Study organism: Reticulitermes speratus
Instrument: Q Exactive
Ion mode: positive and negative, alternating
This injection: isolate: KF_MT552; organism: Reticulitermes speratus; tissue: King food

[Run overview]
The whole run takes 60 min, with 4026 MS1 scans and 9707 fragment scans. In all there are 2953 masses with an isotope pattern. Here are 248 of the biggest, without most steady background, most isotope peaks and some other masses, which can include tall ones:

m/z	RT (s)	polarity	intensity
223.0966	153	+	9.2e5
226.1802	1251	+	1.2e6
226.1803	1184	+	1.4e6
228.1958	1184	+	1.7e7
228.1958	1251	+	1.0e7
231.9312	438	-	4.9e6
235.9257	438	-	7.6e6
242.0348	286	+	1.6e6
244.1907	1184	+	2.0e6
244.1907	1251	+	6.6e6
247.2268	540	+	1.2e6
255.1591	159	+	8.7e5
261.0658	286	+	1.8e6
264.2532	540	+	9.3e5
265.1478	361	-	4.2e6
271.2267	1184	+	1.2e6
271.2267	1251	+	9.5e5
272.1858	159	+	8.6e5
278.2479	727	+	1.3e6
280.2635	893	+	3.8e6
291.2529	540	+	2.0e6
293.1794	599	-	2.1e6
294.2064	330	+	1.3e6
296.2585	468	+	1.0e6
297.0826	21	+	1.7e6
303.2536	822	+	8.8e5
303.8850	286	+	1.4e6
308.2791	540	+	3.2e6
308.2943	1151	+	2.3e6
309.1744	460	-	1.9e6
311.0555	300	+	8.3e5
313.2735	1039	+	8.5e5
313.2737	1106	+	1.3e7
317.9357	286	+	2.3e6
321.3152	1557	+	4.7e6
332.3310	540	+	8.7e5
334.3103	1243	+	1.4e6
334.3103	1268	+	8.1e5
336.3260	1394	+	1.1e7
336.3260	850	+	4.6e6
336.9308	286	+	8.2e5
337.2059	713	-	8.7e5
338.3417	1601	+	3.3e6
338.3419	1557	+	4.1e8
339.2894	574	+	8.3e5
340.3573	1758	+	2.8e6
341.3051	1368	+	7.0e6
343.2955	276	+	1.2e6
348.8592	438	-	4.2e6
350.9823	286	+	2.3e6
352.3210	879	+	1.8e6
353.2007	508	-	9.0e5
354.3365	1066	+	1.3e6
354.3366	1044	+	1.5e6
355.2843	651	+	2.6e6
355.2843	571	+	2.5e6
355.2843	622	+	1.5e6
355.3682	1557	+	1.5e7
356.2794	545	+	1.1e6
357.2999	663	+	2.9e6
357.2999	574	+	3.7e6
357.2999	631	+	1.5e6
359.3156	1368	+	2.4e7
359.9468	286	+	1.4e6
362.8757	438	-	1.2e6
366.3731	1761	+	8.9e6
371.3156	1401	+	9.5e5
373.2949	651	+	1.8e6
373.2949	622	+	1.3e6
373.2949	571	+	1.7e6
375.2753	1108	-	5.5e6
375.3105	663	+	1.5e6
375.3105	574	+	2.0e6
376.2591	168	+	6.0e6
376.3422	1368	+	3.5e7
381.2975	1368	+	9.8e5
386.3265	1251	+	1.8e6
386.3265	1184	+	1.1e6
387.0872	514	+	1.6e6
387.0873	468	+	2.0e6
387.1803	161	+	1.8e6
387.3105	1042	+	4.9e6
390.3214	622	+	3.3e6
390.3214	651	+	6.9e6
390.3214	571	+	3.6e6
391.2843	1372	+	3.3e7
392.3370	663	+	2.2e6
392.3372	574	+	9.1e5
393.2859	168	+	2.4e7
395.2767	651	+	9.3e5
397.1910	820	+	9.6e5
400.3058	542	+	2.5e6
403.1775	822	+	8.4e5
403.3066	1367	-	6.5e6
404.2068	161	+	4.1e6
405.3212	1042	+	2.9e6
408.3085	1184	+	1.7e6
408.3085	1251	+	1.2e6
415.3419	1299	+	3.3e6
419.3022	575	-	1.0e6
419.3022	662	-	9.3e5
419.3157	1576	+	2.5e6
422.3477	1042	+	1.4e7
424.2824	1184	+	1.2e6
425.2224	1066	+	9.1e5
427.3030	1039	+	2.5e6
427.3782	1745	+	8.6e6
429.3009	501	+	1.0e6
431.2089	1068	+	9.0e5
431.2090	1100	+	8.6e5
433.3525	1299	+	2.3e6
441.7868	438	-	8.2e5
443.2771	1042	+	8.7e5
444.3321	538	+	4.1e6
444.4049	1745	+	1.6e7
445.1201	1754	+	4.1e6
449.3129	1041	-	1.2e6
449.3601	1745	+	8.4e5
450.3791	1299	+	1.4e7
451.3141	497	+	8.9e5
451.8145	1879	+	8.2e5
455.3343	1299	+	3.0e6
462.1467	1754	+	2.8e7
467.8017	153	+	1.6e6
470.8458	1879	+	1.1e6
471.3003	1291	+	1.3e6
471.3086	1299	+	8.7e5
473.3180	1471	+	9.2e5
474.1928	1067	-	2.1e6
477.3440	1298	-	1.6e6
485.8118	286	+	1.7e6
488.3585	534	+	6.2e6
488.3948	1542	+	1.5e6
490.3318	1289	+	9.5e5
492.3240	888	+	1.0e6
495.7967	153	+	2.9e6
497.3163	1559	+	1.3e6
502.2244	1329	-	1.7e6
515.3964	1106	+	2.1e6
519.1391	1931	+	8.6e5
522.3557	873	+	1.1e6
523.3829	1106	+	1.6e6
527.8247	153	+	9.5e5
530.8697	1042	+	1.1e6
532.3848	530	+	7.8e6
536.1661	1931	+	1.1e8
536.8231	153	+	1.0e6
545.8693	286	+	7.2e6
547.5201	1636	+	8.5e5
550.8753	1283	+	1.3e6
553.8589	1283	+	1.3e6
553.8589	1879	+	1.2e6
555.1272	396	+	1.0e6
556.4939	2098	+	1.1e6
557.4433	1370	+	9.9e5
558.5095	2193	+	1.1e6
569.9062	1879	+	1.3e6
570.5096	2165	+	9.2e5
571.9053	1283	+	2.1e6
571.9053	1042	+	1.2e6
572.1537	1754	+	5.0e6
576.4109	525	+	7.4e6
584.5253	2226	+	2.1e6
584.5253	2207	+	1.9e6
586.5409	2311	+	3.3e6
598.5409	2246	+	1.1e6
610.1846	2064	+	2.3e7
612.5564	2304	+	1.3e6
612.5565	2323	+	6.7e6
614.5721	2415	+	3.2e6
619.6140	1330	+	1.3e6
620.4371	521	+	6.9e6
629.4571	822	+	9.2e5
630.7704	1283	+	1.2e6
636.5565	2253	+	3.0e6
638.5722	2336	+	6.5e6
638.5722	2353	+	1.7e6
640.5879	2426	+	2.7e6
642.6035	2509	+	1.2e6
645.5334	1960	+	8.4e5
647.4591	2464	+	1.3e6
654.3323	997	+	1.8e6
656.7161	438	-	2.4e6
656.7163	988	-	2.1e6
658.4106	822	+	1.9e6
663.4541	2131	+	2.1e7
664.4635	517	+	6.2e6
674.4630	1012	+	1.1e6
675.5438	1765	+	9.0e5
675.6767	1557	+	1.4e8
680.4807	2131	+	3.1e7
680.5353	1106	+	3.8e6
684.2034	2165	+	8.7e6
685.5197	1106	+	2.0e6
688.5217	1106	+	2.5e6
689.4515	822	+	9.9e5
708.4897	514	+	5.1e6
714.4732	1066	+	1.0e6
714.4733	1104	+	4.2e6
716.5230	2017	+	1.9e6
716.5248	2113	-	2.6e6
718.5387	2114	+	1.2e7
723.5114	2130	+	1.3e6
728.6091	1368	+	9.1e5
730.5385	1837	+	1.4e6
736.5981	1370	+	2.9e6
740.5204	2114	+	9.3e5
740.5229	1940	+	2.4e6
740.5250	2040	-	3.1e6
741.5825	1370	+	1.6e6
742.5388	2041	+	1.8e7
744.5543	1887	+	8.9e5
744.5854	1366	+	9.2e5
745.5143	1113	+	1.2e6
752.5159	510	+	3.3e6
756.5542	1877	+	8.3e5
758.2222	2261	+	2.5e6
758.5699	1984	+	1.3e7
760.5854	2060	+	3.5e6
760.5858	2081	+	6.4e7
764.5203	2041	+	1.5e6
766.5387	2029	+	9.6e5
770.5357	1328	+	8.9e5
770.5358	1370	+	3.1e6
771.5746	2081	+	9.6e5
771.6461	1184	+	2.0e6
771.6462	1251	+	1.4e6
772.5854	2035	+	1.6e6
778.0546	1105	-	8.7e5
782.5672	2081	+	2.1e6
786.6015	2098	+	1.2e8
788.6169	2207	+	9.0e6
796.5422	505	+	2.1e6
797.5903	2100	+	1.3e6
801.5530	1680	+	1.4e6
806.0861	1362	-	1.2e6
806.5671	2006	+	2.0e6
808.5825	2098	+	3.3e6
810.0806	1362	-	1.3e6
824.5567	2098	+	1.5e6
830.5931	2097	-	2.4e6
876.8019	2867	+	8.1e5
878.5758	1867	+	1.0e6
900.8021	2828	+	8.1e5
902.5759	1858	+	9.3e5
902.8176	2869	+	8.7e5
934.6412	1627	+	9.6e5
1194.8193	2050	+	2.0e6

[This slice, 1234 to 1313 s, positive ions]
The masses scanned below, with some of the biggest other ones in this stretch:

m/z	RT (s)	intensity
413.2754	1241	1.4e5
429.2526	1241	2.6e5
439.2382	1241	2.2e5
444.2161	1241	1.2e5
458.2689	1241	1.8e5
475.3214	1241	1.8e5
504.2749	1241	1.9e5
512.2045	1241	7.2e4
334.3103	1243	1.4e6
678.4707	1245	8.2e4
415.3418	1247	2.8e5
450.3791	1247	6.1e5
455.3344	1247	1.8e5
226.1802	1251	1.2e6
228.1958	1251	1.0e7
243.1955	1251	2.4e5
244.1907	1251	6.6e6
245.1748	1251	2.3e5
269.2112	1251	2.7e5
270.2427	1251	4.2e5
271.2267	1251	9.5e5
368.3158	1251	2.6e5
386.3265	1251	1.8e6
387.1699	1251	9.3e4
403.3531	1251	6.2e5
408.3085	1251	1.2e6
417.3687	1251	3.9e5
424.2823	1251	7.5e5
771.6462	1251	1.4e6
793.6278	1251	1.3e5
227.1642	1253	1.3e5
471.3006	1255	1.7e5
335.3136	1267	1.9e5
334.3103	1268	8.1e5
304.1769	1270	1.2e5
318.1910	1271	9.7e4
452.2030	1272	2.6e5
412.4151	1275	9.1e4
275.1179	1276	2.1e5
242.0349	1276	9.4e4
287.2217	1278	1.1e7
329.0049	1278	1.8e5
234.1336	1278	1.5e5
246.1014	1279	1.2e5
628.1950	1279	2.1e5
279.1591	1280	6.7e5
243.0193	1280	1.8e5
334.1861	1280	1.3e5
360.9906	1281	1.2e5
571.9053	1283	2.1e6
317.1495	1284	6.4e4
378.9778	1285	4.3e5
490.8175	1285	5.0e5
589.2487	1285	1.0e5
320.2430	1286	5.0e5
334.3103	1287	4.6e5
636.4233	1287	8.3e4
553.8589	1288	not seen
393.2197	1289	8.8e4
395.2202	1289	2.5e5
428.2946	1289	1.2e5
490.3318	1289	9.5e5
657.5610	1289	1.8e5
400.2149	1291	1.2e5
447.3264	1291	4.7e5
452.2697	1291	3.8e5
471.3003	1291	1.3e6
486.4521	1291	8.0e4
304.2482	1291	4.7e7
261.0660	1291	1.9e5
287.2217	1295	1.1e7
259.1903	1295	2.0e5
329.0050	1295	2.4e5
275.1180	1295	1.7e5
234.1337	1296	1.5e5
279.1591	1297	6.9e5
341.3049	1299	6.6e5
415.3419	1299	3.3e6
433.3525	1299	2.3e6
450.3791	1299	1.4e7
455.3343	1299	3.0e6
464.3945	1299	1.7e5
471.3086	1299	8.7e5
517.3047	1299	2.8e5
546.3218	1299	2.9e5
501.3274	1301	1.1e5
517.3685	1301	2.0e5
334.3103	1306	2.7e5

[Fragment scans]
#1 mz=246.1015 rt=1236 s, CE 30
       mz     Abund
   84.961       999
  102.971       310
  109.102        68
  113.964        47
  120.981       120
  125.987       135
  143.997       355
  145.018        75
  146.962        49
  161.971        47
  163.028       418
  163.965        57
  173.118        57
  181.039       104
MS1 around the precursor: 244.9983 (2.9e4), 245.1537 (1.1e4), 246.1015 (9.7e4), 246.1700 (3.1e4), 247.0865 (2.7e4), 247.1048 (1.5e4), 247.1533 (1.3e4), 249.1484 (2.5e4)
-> Reads as calcium adduct ion (CaC9H20NO4+). Estimated probability 0.85.

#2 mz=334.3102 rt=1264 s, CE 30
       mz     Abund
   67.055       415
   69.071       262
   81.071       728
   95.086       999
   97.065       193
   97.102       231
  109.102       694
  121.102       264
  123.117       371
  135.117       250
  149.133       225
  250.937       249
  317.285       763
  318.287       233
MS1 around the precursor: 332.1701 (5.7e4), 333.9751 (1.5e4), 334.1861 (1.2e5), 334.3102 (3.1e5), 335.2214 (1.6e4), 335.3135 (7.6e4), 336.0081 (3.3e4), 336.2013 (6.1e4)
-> The ion is C22H40NO+. Estimated probability 1.00.
Peak formulas, by exact mass: 317.285: C22H37O+ (loss of NH3); 149.133: C11H17+; 135.117: C10H15+; 123.117: C9H15+; 121.102: C9H13+; 109.102: C8H13+; 97.102: C7H13+; 97.065: C6H9O+; 95.086: C7H11+; 81.071: C6H9+; 69.071: C5H9+; 67.055: C5H7+

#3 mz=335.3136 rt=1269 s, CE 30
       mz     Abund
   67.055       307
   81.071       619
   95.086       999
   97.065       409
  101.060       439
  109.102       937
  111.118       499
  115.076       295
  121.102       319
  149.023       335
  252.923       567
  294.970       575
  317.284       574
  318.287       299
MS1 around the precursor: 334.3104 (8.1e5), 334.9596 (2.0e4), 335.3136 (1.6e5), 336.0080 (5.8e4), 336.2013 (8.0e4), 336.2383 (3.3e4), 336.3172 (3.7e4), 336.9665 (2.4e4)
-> The ion is C22H40NO+. What was isolated is the M+1 isotope of that ion. Estimated probability 0.90.

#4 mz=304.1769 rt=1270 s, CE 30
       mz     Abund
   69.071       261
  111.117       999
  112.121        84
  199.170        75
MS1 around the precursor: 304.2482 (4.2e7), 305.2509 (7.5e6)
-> [M+H]+ of C15H21N5O2; a weak lead is N=C(N)NCCCC1NC(=O)C(Cc2ccccc2)NC1=O or something close to it. This spectrum alone may not be enough to confirm it. Estimated probability 0.52. The spectrum may be mixed.
Peak formulas, by exact mass: 111.117: C8H15+; 69.071: C5H9+

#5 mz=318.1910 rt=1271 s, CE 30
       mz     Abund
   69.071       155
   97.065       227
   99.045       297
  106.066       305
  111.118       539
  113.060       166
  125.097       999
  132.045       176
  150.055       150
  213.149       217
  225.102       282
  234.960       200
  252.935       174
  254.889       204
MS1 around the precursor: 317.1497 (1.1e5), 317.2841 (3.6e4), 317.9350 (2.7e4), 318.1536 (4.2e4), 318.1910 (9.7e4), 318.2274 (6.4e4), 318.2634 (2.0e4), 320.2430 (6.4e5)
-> Ion formula probably C15H28NO6+. Estimated probability 0.78. The spectrum may be mixed.
Peak formulas, by exact mass: 213.149: C12H21O3+; 150.055: C8H8NO2+; 125.097: C8H13O+; 113.060: C6H9O2+; 111.118: C8H15+; 99.045: C5H7O2+; 97.065: C6H9O+; 69.071: C5H9+

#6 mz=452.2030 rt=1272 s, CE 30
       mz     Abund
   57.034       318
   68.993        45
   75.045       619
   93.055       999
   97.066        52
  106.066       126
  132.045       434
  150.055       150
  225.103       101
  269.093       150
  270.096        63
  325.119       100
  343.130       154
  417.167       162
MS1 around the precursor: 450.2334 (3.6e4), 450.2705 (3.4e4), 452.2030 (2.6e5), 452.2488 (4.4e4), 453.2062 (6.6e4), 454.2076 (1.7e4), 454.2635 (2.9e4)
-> Likely formula C21H26N2O8 ([M+NH4]+, ion C21H30N3O8+). Estimated probability 0.95.
Ranked candidates for C21H26N2O8 [M+NH4]+: O=C(Nc1ccc(Cc2ccc(NC(=O)OCC(O)CO)cc2)cc1)OCC(O)CO (in silico), p=0.21; O=C(Nc1ccc(Cc2ccc(NC(=O)OC(CO)CO)cc2)cc1)OC(CO)CO, p=0.06; none of these, p=0.73
Peak formulas, by exact mass: 417.167: C21H25N2O7+ (loss of H2O + NH3); 343.130: C18H19N2O5+; 325.119: C18H17N2O4+; 225.103: C14H13N2O+; 150.055: C8H8NO2+; 132.045: C8H6NO+; 106.066: C7H8N+; 97.066: C6H9O+; 93.055: C3H9O3+; 75.045: C3H7O2+; 57.034: C3H5O+

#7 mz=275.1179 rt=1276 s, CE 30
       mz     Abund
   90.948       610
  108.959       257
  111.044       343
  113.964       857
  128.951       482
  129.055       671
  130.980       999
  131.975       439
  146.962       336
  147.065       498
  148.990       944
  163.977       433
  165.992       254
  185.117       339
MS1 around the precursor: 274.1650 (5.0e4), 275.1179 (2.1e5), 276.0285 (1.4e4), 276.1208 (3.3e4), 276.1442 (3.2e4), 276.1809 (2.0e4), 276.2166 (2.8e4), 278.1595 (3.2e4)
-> Reads as iron adduct ion (FeC11H25NO3+). Estimated probability 0.91.

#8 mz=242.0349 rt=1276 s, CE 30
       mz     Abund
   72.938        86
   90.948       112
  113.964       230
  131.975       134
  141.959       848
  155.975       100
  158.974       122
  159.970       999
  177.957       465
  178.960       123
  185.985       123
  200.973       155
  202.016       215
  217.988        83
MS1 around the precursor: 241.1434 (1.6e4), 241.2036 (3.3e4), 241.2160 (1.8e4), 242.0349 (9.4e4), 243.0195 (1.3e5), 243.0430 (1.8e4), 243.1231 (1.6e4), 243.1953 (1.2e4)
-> Reads as inorganic or metal-containing ion. Estimated probability 0.80.

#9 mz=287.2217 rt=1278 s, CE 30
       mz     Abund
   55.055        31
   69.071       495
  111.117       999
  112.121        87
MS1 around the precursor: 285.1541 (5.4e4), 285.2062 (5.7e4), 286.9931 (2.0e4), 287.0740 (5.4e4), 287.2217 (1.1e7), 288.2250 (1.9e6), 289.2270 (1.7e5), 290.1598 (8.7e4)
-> C16H30O4, seen as [M+H]+; assigned to 2,2,4-Trimethyl-1,3-pentadienol diisobutyrate, CC(C)C(=O)OCC(C)(C)C(OC(=O)C(C)C)C(C)C. Estimated probability 0.93.
Ranked candidates for C16H30O4 [M+H]+: 2,2,4-Trimethyl-1,3-pentadienol diisobutyrate, CC(C)C(=O)OCC(C)(C)C(OC(=O)C(C)C)C(C)C, p=0.93; none of these, p=0.07
Peak formulas, by exact mass: 111.117: C8H15+; 69.071: C5H9+

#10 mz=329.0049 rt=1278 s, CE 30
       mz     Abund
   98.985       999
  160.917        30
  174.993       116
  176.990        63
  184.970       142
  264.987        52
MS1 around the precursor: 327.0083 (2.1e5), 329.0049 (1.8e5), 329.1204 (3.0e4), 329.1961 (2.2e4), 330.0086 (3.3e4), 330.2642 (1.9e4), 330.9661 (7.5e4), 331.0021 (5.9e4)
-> Reads as inorganic or metal-containing ion. A better scan would help confirm this. Estimated probability 0.78.

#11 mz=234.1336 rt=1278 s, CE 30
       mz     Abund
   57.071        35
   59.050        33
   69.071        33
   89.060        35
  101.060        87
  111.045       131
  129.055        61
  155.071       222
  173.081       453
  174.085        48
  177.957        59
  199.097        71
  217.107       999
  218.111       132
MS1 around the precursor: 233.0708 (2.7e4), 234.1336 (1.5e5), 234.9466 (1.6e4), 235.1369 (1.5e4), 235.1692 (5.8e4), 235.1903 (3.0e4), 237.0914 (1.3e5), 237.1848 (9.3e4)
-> The ion is C10H20NO5+. Estimated probability 1.00.
Peak formulas, by exact mass: 217.107: C10H17O5+ (loss of NH3); 199.097: C10H15O4+ (loss of H2O + NH3); 173.081: C8H13O4+ (loss of C2H7NO); 155.071: C8H11O3+; 129.055: C6H9O3+; 111.045: C6H7O2+; 101.060: C5H9O2+

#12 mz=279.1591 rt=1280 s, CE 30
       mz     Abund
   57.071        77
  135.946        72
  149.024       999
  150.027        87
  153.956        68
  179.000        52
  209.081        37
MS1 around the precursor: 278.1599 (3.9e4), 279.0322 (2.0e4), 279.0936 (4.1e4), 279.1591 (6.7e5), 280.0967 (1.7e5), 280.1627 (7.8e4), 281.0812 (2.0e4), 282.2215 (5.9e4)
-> Likely formula C16H22O4 ([M+H]+, ion C16H23O4+). This spectrum alone may not be enough to confirm it. Estimated probability 0.70.
Peak formulas, by exact mass: 149.024: C8H5O3+; 57.071: C4H9+

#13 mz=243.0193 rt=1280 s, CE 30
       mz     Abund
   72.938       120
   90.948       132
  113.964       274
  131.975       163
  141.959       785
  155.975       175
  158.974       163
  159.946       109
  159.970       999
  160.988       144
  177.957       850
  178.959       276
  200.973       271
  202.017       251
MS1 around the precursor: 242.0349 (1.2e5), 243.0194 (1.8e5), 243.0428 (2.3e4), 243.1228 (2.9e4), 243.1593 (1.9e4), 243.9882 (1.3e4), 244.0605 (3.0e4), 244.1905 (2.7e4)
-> Reads as inorganic or metal-containing ion. Estimated probability 0.80.

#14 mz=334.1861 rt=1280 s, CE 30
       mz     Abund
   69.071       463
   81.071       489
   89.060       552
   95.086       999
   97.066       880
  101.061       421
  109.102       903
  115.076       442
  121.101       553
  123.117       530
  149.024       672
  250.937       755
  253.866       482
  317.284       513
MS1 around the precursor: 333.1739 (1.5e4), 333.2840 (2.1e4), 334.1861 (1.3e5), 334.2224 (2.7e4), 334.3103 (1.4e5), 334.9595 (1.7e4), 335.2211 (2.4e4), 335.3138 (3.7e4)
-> Ion formula probably C15H28NO7+. This spectrum alone may not be enough to confirm it. Estimated probability 0.79. The spectrum may be mixed.
Peak formulas, by exact mass: 149.024: C8H5O3+; 123.117: C9H15+; 121.101: C9H13+; 115.076: C6H11O2+; 109.102: C8H13+; 101.061: C5H9O2+; 97.066: C6H9O+; 95.086: C7H11+; 89.060: C4H9O2+; 81.071: C6H9+; 69.071: C5H9+

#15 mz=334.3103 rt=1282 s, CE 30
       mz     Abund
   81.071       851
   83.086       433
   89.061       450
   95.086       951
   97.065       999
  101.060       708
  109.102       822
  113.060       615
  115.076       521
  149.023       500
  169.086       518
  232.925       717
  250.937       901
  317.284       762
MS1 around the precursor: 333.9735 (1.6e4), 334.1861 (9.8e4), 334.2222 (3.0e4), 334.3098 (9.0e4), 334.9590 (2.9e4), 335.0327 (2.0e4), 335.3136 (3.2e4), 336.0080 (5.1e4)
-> Ion formula probably C22H40NO+. Estimated probability 0.59. The spectrum may be mixed.
Peak formulas, by exact mass: 317.284: C22H37O+ (loss of NH3); 109.102: C8H13+; 97.065: C6H9O+; 95.086: C7H11+; 83.086: C6H11+; 81.071: C6H9+

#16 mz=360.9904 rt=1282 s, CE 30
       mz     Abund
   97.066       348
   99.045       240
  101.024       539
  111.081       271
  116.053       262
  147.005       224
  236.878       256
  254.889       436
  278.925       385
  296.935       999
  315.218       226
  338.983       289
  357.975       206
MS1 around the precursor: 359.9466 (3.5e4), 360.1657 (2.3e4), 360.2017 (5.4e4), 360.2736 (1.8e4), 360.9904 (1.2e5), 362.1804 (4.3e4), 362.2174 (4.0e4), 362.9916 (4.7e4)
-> Reads as inorganic or metal-containing ion. Estimated probability 0.80.

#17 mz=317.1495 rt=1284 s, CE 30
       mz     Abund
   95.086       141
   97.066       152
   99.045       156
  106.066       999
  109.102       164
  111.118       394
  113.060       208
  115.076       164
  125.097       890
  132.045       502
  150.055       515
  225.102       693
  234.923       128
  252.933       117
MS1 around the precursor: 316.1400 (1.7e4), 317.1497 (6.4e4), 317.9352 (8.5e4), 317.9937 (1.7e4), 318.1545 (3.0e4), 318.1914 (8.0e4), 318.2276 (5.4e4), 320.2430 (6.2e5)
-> No formula scored well. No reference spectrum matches. The spectrum may be mixed.

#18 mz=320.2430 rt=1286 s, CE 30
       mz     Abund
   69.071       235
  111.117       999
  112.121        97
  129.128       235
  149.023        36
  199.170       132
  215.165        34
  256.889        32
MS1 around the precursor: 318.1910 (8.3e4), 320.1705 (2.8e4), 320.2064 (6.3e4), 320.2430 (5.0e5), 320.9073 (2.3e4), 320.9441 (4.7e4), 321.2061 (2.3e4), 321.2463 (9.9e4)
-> Likely formula C16H30O5 ([M+NH4]+, ion C16H34NO5+). Estimated probability 0.95.
Peak formulas, by exact mass: 199.170: C12H23O2+; 129.128: C8H17O+; 111.117: C8H15+; 69.071: C5H9+

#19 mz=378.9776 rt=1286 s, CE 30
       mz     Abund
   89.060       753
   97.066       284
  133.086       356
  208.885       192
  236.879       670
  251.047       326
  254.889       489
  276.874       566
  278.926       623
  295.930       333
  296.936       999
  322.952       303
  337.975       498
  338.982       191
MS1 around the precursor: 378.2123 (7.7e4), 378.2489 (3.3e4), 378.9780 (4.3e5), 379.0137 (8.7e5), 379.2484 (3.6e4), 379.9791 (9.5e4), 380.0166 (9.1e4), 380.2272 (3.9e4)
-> No formula scored well. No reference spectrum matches. The spectrum may be mixed.

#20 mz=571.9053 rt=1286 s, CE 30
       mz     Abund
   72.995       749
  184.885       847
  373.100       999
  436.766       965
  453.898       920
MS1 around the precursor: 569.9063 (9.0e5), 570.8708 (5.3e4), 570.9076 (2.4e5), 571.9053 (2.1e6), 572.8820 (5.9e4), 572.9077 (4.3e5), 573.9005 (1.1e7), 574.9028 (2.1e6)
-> Reads as inorganic or metal-containing ion. Estimated probability 0.65.

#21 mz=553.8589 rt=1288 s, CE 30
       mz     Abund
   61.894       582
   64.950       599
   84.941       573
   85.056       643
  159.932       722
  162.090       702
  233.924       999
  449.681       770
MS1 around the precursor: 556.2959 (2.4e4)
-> Reads as inorganic or metal-containing ion. Estimated probability 0.65.

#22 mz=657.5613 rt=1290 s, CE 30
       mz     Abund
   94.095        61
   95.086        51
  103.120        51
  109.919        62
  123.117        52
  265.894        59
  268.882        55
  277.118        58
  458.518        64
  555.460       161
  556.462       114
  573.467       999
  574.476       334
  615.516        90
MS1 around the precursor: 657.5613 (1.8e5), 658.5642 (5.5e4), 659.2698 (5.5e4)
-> Candidate ion formulas, none certain: C46H73O2+ 0.40. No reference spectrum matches.

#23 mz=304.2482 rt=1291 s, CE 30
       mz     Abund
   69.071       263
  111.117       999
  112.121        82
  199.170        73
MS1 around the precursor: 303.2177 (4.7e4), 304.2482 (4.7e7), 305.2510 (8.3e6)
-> Likely 2,2,4-Trimethyl-1,3-pentadienol diisobutyrate, CC(C)C(=O)OCC(C)(C)C(OC(=O)C(C)C)C(C)C (C16H30O4, [M+NH4]+). Estimated probability 0.87. Likely class: Carboxylic acids and derivatives.
Ranked candidates for C16H30O4 [M+NH4]+: 2,2,4-Trimethyl-1,3-pentadienol diisobutyrate, CC(C)C(=O)OCC(C)(C)C(OC(=O)C(C)C)C(C)C, p=0.87; (3-butanoyloxy-2,2,4-trimethylpentyl) butanoate, CCCC(=O)OCC(C)(C)C(OC(=O)CCC)C(C)C, p=0.04; none of these, p=0.09
Peak formulas, by exact mass: 199.170: C12H23O2+; 111.117: C8H15+; 69.071: C5H9+

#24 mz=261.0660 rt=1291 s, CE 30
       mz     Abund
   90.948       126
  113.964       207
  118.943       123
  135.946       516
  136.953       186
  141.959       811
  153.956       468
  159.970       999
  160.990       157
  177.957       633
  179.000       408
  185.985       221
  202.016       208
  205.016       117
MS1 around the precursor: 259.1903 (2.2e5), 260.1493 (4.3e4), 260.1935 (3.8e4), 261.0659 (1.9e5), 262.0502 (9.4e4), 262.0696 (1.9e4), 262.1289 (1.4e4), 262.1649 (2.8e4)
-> Reads as iron adduct ion (FeC9H19NO4+). Estimated probability 0.83.

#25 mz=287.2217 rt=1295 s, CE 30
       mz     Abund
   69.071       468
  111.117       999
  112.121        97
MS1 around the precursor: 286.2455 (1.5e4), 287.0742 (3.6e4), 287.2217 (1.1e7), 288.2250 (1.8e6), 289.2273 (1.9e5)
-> C16H30O4, seen as [M+H]+; assigned to 2,2,4-Trimethyl-1,3-pentadienol diisobutyrate, CC(C)C(=O)OCC(C)(C)C(OC(=O)C(C)C)C(C)C. Estimated probability 0.93. Likely class: Carboxylic acids and derivatives.
Ranked candidates for C16H30O4 [M+H]+: 2,2,4-Trimethyl-1,3-pentadienol diisobutyrate, CC(C)C(=O)OCC(C)(C)C(OC(=O)C(C)C)C(C)C, p=0.93; none of these, p=0.07
Peak formulas, by exact mass: 111.117: C8H15+; 69.071: C5H9+

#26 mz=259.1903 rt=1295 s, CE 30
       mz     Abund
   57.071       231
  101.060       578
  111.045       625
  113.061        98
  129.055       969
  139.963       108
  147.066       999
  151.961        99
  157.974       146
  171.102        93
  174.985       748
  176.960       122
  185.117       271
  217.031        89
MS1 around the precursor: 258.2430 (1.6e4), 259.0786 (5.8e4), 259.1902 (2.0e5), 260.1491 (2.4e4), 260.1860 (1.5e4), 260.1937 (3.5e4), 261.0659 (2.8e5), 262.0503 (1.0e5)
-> Likely formula C14H26O4 ([M+H]+, ion C14H27O4+). Estimated probability 0.97. Likely class: Fatty Acyls.
Peak formulas, by exact mass: 185.117: C10H17O3+ (loss of C4H10O); 171.102: C9H15O3+ (loss of C5H12O); 147.066: C6H11O4+; 129.055: C6H9O3+; 113.061: C6H9O2+; 111.045: C6H7O2+; 101.060: C5H9O2+; 57.071: C4H9+

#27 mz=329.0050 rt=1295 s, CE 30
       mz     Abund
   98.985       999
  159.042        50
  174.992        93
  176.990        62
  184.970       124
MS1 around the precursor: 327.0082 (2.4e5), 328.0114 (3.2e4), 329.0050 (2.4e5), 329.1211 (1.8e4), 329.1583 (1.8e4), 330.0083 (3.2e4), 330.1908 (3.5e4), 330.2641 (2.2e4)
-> Reads as inorganic or metal-containing ion. A better scan would help confirm this. Estimated probability 0.78.

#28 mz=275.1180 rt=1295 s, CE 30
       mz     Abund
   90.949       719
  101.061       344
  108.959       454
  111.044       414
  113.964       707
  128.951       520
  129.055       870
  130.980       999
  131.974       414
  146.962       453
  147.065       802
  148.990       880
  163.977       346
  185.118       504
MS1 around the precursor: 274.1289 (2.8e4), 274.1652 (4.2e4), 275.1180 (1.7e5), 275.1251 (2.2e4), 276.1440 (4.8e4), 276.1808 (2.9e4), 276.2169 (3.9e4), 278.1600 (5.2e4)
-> Reads as iron adduct ion (FeC11H25NO3+). Estimated probability 0.91.

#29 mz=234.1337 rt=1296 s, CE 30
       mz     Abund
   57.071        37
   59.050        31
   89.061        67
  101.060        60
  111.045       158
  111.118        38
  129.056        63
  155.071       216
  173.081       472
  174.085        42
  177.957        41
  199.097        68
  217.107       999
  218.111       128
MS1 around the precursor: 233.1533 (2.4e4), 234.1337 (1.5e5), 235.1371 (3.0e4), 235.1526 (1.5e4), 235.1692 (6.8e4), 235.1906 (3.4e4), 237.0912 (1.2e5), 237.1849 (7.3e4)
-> The ion is C10H20NO5+. Estimated probability 1.00.
Peak formulas, by exact mass: 217.107: C10H17O5+ (loss of NH3); 199.097: C10H15O4+ (loss of H2O + NH3); 173.081: C8H13O4+ (loss of C2H7NO); 155.071: C8H11O3+; 129.056: C6H9O3+; 111.045: C6H7O2+; 101.060: C5H9O2+; 89.061: C4H9O2+

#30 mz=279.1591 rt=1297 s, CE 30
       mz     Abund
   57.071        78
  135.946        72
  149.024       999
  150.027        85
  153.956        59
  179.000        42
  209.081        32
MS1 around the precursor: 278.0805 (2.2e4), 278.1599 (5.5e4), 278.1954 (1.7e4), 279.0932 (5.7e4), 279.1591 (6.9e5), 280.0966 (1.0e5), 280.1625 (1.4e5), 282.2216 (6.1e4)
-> [M+H]+ of C16H22O4; a weak lead is Dibutyl phthalate, CCCCOC(=O)c1ccccc1C(=O)OCCCC or something close to it. Estimated probability 0.54.
Peak formulas, by exact mass: 149.024: C8H5O3+; 57.071: C4H9+

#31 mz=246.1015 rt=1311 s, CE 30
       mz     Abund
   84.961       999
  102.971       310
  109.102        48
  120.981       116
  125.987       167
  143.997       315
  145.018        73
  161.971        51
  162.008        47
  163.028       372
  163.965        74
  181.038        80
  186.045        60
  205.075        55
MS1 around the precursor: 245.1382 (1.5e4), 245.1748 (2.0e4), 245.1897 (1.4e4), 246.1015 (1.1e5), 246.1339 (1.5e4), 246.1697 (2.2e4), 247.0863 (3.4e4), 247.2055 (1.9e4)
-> Reads as calcium adduct ion (CaC9H20NO4+). Estimated probability 0.85.

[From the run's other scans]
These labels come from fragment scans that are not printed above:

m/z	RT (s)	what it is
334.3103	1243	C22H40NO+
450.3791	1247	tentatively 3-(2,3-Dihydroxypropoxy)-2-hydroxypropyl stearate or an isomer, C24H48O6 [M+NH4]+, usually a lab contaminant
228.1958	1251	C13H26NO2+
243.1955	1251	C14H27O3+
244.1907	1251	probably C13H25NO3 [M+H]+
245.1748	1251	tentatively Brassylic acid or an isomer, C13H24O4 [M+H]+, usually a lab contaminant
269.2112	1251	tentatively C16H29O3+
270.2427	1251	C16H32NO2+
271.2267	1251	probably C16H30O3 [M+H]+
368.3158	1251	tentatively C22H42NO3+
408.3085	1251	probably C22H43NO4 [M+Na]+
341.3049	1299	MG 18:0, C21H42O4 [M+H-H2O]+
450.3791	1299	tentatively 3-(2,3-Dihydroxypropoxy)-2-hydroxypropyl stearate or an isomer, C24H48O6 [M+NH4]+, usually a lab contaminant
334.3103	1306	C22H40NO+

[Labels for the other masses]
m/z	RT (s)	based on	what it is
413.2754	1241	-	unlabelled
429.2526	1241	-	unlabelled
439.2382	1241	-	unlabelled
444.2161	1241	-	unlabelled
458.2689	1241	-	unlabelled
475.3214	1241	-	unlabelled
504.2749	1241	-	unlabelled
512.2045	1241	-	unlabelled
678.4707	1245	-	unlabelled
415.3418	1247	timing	probably [M+H-H2O]+ of the molecule that gives 450.3791 (C24H48O6), usually a lab contaminant
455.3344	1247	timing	probably [M+Na]+ of the molecule that gives 450.3791 (C24H48O6), usually a lab contaminant
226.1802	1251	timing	probably [M+H-H2O]+ of the molecule that gives 244.1907 (C13H25NO3)
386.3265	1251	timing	probably [M+H]+ of the molecule that gives 408.3085 (C22H43NO4)
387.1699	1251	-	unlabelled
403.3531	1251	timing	probably [M+NH4]+ of the molecule that gives 408.3085 (C22H43NO4)
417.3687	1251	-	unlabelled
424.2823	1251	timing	probably [M+K]+ of the molecule that gives 408.3085 (C22H43NO4)
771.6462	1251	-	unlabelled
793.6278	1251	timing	probably [2M+Na]+ of the molecule that gives 408.3085 (C22H43NO4)
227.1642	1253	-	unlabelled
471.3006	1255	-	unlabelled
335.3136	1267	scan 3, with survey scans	probably an isotope peak of 334.3103
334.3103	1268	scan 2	C22H40NO+
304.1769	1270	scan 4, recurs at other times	tentatively N=C(N)NCCCC1NC(=O)C(Cc2ccccc2)NC1=O or an isomer, C15H21N5O2 [M+H]+ (the spectrum may be mixed) (perhaps background, or a peak's tail)
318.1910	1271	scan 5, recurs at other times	tentatively C15H28NO6+ (the spectrum may be mixed) (perhaps background, or a peak's tail)
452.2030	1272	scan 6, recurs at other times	probably C21H26N2O8 [M+NH4]+ (perhaps background, or a peak's tail)
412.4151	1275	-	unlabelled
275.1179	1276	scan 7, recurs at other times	probably an iron adduct ion (perhaps background, or a peak's tail)
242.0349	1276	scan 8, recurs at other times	probably an inorganic or metal-containing ion (perhaps background, or a peak's tail)
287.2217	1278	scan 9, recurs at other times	2,2,4-Trimethyl-1,3-pentadienol diisobutyrate, C16H30O4 [M+H]+, usually a lab contaminant (perhaps background, or a peak's tail)
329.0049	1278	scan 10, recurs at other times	probably an inorganic or metal-containing ion (perhaps background, or a peak's tail)
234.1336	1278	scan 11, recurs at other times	C10H20NO5+ (perhaps background, or a peak's tail)
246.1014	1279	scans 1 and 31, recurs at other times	probably a calcium adduct ion (perhaps background, or a peak's tail)
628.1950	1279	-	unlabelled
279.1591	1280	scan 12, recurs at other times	probably C16H22O4 [M+H]+ (perhaps background, or a peak's tail)
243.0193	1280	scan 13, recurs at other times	probably an inorganic or metal-containing ion (perhaps background, or a peak's tail)
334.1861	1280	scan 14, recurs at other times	tentatively C15H28NO7+ (the spectrum may be mixed) (perhaps background, or a peak's tail)
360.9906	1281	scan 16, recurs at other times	probably an inorganic or metal-containing ion (perhaps background, or a peak's tail)
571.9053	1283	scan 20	probably an inorganic or metal-containing ion
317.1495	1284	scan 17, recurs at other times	unlabelled (perhaps background, or a peak's tail)
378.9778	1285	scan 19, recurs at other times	unlabelled (perhaps background, or a peak's tail)
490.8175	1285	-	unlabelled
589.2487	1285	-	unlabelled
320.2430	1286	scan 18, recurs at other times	probably C16H30O5 [M+NH4]+ (perhaps background, or a peak's tail)
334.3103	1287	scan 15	tentatively C22H40NO+ (the spectrum may be mixed)
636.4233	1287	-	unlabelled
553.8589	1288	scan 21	probably an inorganic or metal-containing ion (not in the survey scan, so doubtful)
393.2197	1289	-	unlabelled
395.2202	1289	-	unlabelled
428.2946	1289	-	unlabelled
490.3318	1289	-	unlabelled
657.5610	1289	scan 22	unlabelled
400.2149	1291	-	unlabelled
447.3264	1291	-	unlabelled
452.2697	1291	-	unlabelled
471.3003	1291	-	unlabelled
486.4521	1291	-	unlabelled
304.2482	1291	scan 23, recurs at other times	likely 2,2,4-Trimethyl-1,3-pentadienol diisobutyrate, C16H30O4 [M+NH4]+, usually a lab contaminant (perhaps background, or a peak's tail)
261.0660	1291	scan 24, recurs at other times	probably an iron adduct ion (perhaps background, or a peak's tail)
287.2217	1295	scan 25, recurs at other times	2,2,4-Trimethyl-1,3-pentadienol diisobutyrate, C16H30O4 [M+H]+, usually a lab contaminant (perhaps background, or a peak's tail)
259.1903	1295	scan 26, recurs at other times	probably C14H26O4 [M+H]+ (perhaps background, or a peak's tail)
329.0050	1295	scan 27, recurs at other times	probably an inorganic or metal-containing ion (perhaps background, or a peak's tail)
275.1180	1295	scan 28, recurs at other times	probably an iron adduct ion (perhaps background, or a peak's tail)
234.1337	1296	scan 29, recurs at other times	C10H20NO5+ (perhaps background, or a peak's tail)
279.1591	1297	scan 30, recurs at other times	tentatively Dibutyl phthalate or an isomer, C16H22O4 [M+H]+, usually a lab contaminant (perhaps background, or a peak's tail)
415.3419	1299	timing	probably [M+H-H2O]+ of the molecule that gives 450.3791 (C24H48O6), usually a lab contaminant
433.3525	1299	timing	probably [M+H]+ of the molecule that gives 450.3791 (C24H48O6), usually a lab contaminant
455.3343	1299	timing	probably [M+Na]+ of the molecule that gives 450.3791 (C24H48O6), usually a lab contaminant
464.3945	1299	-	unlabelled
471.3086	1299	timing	probably [M+K]+ of the molecule that gives 450.3791 (C24H48O6), usually a lab contaminant
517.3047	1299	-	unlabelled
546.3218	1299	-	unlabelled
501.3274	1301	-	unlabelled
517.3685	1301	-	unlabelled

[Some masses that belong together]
- At 1247 s, 3 masses probably come from one molecule, tentatively 3-(2,3-Dihydroxypropoxy)-2-hydroxypropyl stearate or an isomer (C24H48O6), usually a lab contaminant: 450.3791 [M+NH4]+, 455.3344 [M+Na]+ and 415.3418 [M+H-H2O]+.
- At 1251 s, 2 masses probably come from one molecule, C13H25NO3: 244.1907 [M+H]+ and 226.1802 [M+H-H2O]+.
- At 1251 s, 5 masses probably come from one molecule, C22H43NO4: 408.3085 [M+Na]+, 386.3265 [M+H]+, 403.3531 [M+NH4]+, 424.2823 [M+K]+ and 793.6278 [2M+Na]+.
- At 1299 s, 5 masses probably come from one molecule, tentatively 3-(2,3-Dihydroxypropoxy)-2-hydroxypropyl stearate or an isomer (C24H48O6), usually a lab contaminant: 450.3791 [M+NH4]+, 433.3525 [M+H]+, 455.3343 [M+Na]+, 471.3086 [M+K]+ and 415.3419 [M+H-H2O]+.